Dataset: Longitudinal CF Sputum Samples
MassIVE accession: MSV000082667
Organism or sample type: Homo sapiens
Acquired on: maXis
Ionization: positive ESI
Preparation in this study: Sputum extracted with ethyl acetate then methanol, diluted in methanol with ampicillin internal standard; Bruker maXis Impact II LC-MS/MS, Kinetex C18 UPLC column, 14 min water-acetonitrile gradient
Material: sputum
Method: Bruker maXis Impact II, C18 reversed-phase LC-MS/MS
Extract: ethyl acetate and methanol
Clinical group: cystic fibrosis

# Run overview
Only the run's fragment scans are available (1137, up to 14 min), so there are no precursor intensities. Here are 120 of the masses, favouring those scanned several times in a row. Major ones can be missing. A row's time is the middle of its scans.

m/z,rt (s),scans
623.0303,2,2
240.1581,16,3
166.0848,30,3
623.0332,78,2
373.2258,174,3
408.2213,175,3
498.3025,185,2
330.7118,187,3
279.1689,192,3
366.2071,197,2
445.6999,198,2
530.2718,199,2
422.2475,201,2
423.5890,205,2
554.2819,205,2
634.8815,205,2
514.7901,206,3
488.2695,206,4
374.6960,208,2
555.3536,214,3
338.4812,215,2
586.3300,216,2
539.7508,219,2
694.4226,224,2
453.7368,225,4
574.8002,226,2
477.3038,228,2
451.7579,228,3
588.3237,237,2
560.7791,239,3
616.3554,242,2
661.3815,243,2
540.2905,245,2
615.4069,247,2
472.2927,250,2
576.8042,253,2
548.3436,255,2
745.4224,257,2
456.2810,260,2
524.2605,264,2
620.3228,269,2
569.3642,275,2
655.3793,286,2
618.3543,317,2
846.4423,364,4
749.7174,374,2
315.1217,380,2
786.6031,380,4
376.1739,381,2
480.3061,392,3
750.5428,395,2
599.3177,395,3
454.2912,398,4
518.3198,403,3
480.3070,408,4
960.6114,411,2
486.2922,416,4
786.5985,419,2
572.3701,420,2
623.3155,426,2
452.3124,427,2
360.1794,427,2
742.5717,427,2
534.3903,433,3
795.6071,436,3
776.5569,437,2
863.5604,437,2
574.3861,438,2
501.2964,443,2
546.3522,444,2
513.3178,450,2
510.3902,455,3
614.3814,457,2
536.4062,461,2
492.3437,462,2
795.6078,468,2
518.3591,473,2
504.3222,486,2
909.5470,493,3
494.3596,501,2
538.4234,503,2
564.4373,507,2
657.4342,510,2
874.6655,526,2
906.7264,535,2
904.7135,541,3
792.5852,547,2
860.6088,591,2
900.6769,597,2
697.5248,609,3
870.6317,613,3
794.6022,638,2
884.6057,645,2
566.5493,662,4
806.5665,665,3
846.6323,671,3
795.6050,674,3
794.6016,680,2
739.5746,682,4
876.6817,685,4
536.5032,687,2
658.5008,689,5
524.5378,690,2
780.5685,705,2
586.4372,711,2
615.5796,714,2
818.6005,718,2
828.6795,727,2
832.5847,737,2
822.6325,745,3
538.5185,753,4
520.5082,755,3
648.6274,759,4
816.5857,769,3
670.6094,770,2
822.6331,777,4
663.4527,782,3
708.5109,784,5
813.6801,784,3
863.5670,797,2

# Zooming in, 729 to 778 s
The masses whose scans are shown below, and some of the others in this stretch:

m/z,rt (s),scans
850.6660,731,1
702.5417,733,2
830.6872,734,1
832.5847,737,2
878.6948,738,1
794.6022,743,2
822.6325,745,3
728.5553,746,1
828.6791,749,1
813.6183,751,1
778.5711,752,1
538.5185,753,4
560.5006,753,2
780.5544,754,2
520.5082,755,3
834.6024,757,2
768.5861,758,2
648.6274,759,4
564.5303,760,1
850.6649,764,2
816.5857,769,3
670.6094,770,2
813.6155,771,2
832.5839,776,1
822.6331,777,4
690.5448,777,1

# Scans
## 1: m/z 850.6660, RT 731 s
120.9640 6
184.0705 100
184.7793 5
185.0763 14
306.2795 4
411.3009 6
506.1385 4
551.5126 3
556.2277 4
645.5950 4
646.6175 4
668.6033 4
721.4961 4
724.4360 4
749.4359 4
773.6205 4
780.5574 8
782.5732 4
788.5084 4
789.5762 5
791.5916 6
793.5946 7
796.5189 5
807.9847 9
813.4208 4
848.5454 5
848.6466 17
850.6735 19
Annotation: Composition C50H93NO7P+; not identified further.
Assigned peaks:
  791.5916 C47H84O7P+ loss of C3H9N

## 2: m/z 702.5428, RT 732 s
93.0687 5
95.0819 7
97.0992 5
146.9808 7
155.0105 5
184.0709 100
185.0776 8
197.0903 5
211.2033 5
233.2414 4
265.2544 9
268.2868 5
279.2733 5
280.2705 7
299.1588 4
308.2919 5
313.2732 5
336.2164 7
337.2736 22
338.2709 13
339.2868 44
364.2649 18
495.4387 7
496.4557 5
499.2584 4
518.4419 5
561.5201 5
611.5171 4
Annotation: Composition C39H77NO7P+; not identified further.
Assigned peaks:
  93.0687 C7H9+
  211.2033 C14H27O+
  299.1588 C12H28O6P+
  308.2919 C20H38NO+
  337.2736 C24H35N+•
  339.2868 C21H39O3+
  495.4387 C31H59O4+
  561.5201 C37H69O3+ loss of C2H8NO4P

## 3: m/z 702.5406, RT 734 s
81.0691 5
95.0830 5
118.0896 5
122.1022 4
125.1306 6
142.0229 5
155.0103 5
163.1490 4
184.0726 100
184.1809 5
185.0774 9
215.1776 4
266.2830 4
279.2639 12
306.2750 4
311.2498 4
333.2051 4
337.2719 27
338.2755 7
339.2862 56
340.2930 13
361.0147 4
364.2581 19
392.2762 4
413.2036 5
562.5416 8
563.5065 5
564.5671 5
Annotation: Composition C39H77NO7P+; not identified further.
Assigned peaks:
  81.0691 C6H9+
  125.1306 C9H17+
  266.2830 C18H36N+
  337.2719 C21H37O3+
  339.2862 C21H39O3+
  564.5671 C37H74NO2+ loss of C2H3O5P

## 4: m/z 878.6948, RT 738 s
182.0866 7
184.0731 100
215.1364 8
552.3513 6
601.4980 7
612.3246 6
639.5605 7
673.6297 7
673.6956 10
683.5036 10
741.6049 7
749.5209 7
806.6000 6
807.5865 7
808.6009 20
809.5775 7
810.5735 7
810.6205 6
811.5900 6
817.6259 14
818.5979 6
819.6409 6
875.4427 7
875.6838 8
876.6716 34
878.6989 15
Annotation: Level 3: PC O-44:5 | C52H96NO7P | [M+H]+.
Assigned peaks:
  741.6049 C44H86O6P+ loss of C8H11NO
  806.6000 C47H85NO7P+ loss of C5H12
  817.6259 C49H88NO6P+•
  878.6989 precursor

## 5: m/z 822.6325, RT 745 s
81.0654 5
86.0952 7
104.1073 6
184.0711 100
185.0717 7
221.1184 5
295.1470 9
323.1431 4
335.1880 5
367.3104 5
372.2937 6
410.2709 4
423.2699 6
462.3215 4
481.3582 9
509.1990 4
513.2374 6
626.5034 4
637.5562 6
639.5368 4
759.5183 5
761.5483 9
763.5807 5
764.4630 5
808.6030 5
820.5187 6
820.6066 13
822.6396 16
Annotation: Level 3: PC O-40:5 | C48H88NO7P | [M+H]+.
Assigned peaks:
  86.0952 C5H12N+
  295.1470 C23H19+
  481.3582 C25H54O6P+
  822.6396 precursor

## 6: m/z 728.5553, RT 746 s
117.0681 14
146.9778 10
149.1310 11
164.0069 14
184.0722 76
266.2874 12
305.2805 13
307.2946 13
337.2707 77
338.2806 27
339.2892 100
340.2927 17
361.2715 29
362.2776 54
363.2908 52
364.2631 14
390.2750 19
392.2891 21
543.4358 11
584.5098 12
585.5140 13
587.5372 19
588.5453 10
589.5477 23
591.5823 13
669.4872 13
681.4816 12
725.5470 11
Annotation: Ion formula probably C41H79NO7P+.
Assigned peaks:
  117.0681 C9H9+
  149.1310 C11H17+
  305.2805 C21H37O+
  337.2707 C21H37O3+
  339.2892 C24H37N+•
  361.2715 C23H37O3+
  362.2776 C19H41NO3P+
  363.2908 C26H37N+•
  584.5098 C35H71NO3P+ loss of C6H8O4
  587.5372 C39H71O3+ loss of C2H8NO4P
  588.5453 C35H75NO3P+ loss of C6H4O4
  589.5477 C39H73O3+ loss of C2H6NO4P

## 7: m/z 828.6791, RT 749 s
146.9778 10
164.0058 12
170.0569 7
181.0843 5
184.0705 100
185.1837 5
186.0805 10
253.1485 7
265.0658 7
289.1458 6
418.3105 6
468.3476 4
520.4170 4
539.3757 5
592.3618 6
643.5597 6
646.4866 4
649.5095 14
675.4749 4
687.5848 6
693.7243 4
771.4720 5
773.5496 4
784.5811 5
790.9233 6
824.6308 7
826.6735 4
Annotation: Ion formula probably C48H95NO7P+.
Assigned peaks:
  170.0569 C4H13NO4P+
  181.0843 C10H13O3+
  649.5095 C36H74O7P+ loss of C12H21N

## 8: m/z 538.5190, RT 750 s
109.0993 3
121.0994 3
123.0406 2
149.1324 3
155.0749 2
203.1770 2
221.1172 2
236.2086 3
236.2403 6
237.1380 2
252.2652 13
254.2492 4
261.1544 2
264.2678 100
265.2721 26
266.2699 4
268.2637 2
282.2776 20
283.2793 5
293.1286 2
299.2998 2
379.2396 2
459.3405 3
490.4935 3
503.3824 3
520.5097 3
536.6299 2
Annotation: Fragments are those of a ceramide. Mass fits Cer 18:1;O2/16:0, C34H67NO3, as [M+H]+.
Assigned peaks:
  252.2652 C17H34N+
  264.2678 C18H34N+
  282.2776 C18H36NO+

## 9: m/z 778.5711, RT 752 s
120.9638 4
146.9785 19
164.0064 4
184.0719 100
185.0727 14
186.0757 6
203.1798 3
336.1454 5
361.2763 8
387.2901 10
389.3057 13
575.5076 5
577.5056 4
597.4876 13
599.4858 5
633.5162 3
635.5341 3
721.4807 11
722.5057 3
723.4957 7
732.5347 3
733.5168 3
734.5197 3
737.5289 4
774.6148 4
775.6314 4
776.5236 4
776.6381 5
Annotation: C45H81NO7P+; most likely C45H80NO7P as [M+H]+. No structure assigned.
Assigned peaks:
  387.2901 C28H37N+•
  389.3057 C28H39N+•

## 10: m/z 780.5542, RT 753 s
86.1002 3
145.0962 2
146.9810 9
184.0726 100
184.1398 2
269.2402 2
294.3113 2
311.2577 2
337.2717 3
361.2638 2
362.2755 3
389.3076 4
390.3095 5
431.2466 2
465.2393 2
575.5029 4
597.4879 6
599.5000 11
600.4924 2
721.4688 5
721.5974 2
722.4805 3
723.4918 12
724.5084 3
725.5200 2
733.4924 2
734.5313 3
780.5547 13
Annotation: [M+H]+ of PC 36:5, C44H78NO8P.
Assigned peaks:
  390.3095 C21H45NO3P+
  599.5000 C39H67O4+ loss of C5H12NO4P
  723.4918 C41H72O8P+ loss of C3H7N
  780.5547 precursor

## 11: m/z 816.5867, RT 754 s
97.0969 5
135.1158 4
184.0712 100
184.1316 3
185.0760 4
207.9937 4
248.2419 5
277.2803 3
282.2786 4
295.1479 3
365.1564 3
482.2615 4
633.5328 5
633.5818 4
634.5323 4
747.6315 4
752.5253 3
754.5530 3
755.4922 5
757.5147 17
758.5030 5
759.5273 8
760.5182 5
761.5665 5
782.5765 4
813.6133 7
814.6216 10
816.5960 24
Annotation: Ion formula probably C48H83NO7P+. A better scan would help confirm this.
Assigned peaks:
  135.1158 C10H15+
  757.5147 C45H74O7P+ loss of C3H9N
  758.5030 C44H73NO7P+ loss of C4H10
  759.5273 C45H76O7P+ loss of C3H7N
  760.5182 C44H75NO7P+ loss of C4H8

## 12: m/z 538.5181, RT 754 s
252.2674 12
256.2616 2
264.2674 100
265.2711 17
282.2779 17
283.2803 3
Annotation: The fragments point to ceramide: Cer 18:1;O2/16:0, C34H67NO3, [M+H]+.
Assigned peaks:
  252.2674 C17H34N+
  264.2674 C18H34N+
  282.2779 C18H36NO+

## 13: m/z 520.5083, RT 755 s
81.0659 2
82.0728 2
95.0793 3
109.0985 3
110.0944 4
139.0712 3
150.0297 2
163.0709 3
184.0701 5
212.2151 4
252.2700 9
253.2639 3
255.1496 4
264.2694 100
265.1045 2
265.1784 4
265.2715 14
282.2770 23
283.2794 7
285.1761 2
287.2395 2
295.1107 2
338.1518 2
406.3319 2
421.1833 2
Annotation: Elutes with scan 8, and the two masses fit one molecule, C34H67NO3, as [M+H]+ there and [M+H-H2O]+ here. That would make the ion C34H66NO2+.

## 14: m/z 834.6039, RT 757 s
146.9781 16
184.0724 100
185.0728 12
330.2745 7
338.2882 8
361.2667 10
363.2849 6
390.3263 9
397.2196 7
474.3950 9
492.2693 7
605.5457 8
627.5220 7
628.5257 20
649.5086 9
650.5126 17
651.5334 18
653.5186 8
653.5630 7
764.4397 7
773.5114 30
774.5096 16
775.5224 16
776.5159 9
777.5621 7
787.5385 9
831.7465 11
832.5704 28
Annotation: A weak lead: PC 40:6, C48H84NO8P, [M+H]+. A better scan would help confirm this.
Assigned peaks:
  330.2745 C22H36NO+
  363.2849 C23H39O3+
  492.2693 C23H43NO8P+
  605.5457 C39H73O4+
  628.5257 C40H70NO4+
  649.5086 C36H74O7P+ loss of C12H11NO
  774.5096 C45H75O8P+•
  775.5224 C45H76O8P+ loss of C3H9N
  776.5159 C44H75NO8P+ loss of C4H10

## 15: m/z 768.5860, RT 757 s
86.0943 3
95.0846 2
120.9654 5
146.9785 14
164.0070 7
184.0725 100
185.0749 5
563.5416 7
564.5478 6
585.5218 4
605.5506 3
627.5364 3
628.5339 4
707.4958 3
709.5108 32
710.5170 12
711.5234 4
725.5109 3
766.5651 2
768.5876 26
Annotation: Ion formula probably C44H83NO7P+. A better scan would help confirm this.
Assigned peaks:
  564.5478 C40H70N+
  709.5108 C41H74O7P+ loss of C3H9N
  711.5234 C41H76O7P+ loss of C3H7N
  768.5876 precursor

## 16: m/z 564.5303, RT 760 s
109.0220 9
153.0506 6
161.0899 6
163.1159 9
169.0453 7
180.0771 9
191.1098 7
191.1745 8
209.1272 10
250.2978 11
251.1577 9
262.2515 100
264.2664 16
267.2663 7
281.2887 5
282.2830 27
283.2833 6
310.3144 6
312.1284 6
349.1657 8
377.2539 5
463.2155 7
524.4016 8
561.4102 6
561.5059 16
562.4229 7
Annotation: A weak lead: Cer 36:2;O2, C36H69NO3, [M+H]+. A better scan would help confirm this.
Assigned peaks:
  262.2515 C18H32N+
  264.2664 C18H34N+
  267.2663 C18H35O+

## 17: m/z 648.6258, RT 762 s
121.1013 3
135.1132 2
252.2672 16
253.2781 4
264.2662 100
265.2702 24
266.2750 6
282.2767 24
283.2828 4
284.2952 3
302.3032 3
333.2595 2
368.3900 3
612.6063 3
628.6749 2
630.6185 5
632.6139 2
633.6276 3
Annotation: Cer 18:1;O2/24:1, C42H81NO3, [M+H]+; ceramide by its class-specific fragments.
Assigned peaks:
  252.2672 C17H34N+
  264.2662 C18H34N+
  282.2767 C18H36NO+

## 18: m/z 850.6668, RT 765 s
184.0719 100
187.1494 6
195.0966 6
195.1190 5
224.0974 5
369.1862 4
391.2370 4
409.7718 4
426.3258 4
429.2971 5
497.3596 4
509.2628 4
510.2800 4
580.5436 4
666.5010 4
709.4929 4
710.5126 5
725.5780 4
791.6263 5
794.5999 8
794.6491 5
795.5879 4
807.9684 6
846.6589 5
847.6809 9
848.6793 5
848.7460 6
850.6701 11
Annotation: ether phosphatidylcholine; PC O-42:5; C50H92NO7P; [M+H]+.
Assigned peaks:
  429.2971 C27H41O4+
  725.5780 C43H82O6P+ loss of C7H11NO
  791.6263 C48H88O6P+ loss of C2H5NO
  794.5999 C46H85NO7P+ loss of C4H8
  850.6701 precursor

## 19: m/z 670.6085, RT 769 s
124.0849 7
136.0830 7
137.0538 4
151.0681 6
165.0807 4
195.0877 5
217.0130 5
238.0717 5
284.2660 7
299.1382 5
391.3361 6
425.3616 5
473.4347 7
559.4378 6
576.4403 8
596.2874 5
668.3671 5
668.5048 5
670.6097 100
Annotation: Ion formula probably C42H81NNaO3+. Another ion of the same compound would help confirm this.

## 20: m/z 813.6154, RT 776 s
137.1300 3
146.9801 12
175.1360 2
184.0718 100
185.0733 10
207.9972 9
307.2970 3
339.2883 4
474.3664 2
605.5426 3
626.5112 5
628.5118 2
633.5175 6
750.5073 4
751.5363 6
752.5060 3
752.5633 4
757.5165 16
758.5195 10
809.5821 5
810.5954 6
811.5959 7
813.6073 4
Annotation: Likely the lipid PC 38:3 (C46H86NO8P, [M+H]+). What was isolated is the M+1 isotope of that ion.

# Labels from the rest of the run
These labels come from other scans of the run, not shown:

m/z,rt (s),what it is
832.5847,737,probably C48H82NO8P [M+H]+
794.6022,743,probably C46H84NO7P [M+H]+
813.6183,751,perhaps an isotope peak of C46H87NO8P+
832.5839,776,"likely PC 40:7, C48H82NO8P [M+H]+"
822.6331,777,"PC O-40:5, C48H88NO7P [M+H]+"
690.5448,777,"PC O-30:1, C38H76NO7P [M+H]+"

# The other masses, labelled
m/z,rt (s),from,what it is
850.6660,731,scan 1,C50H93NO7P+
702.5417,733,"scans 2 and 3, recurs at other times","C39H77NO7P+ (perhaps background, or a peak's tail)"
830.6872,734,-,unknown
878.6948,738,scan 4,"PC O-44:5, C52H96NO7P [M+H]+"
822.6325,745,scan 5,"PC O-40:5, C48H88NO7P [M+H]+"
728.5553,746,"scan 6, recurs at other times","tentatively C41H79NO7P+ (perhaps background, or a peak's tail)"
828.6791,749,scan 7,tentatively C48H95NO7P+
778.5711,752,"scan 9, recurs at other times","probably C45H80NO7P [M+H]+ (perhaps background, or a peak's tail)"
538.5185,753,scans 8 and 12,"Cer 18:1;O2/16:0, C34H67NO3 [M+H]+"
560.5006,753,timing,probably [M+Na]+ of the molecule that gives 538.5185 (Cer 18:1;O2/16:0)
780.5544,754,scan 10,"PC 36:5, C44H78NO8P [M+H]+"
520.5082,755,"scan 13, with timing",probably [M+H-H2O]+ of the molecule that gives 538.5185 (Cer 18:1;O2/16:0)
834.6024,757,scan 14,"tentatively PC 40:6, C48H84NO8P [M+H]+"
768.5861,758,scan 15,tentatively C44H83NO7P+
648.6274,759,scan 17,"Cer 18:1;O2/24:1, C42H81NO3 [M+H]+"
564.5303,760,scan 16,"tentatively Cer 36:2;O2, C36H69NO3 [M+H]+"
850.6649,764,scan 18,"PC O-42:5, C50H92NO7P [M+H]+"
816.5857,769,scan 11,tentatively C48H83NO7P+
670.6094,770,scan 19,tentatively C42H81NNaO3+
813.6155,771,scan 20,perhaps an isotope peak of C46H87NO8P+

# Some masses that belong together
- At 753 s, 3 masses probably come from one molecule, Cer 18:1;O2/16:0 (C34H67NO3): 538.5185 [M+H]+, 560.5006 [M+Na]+ and 520.5082 [M+H-H2O]+.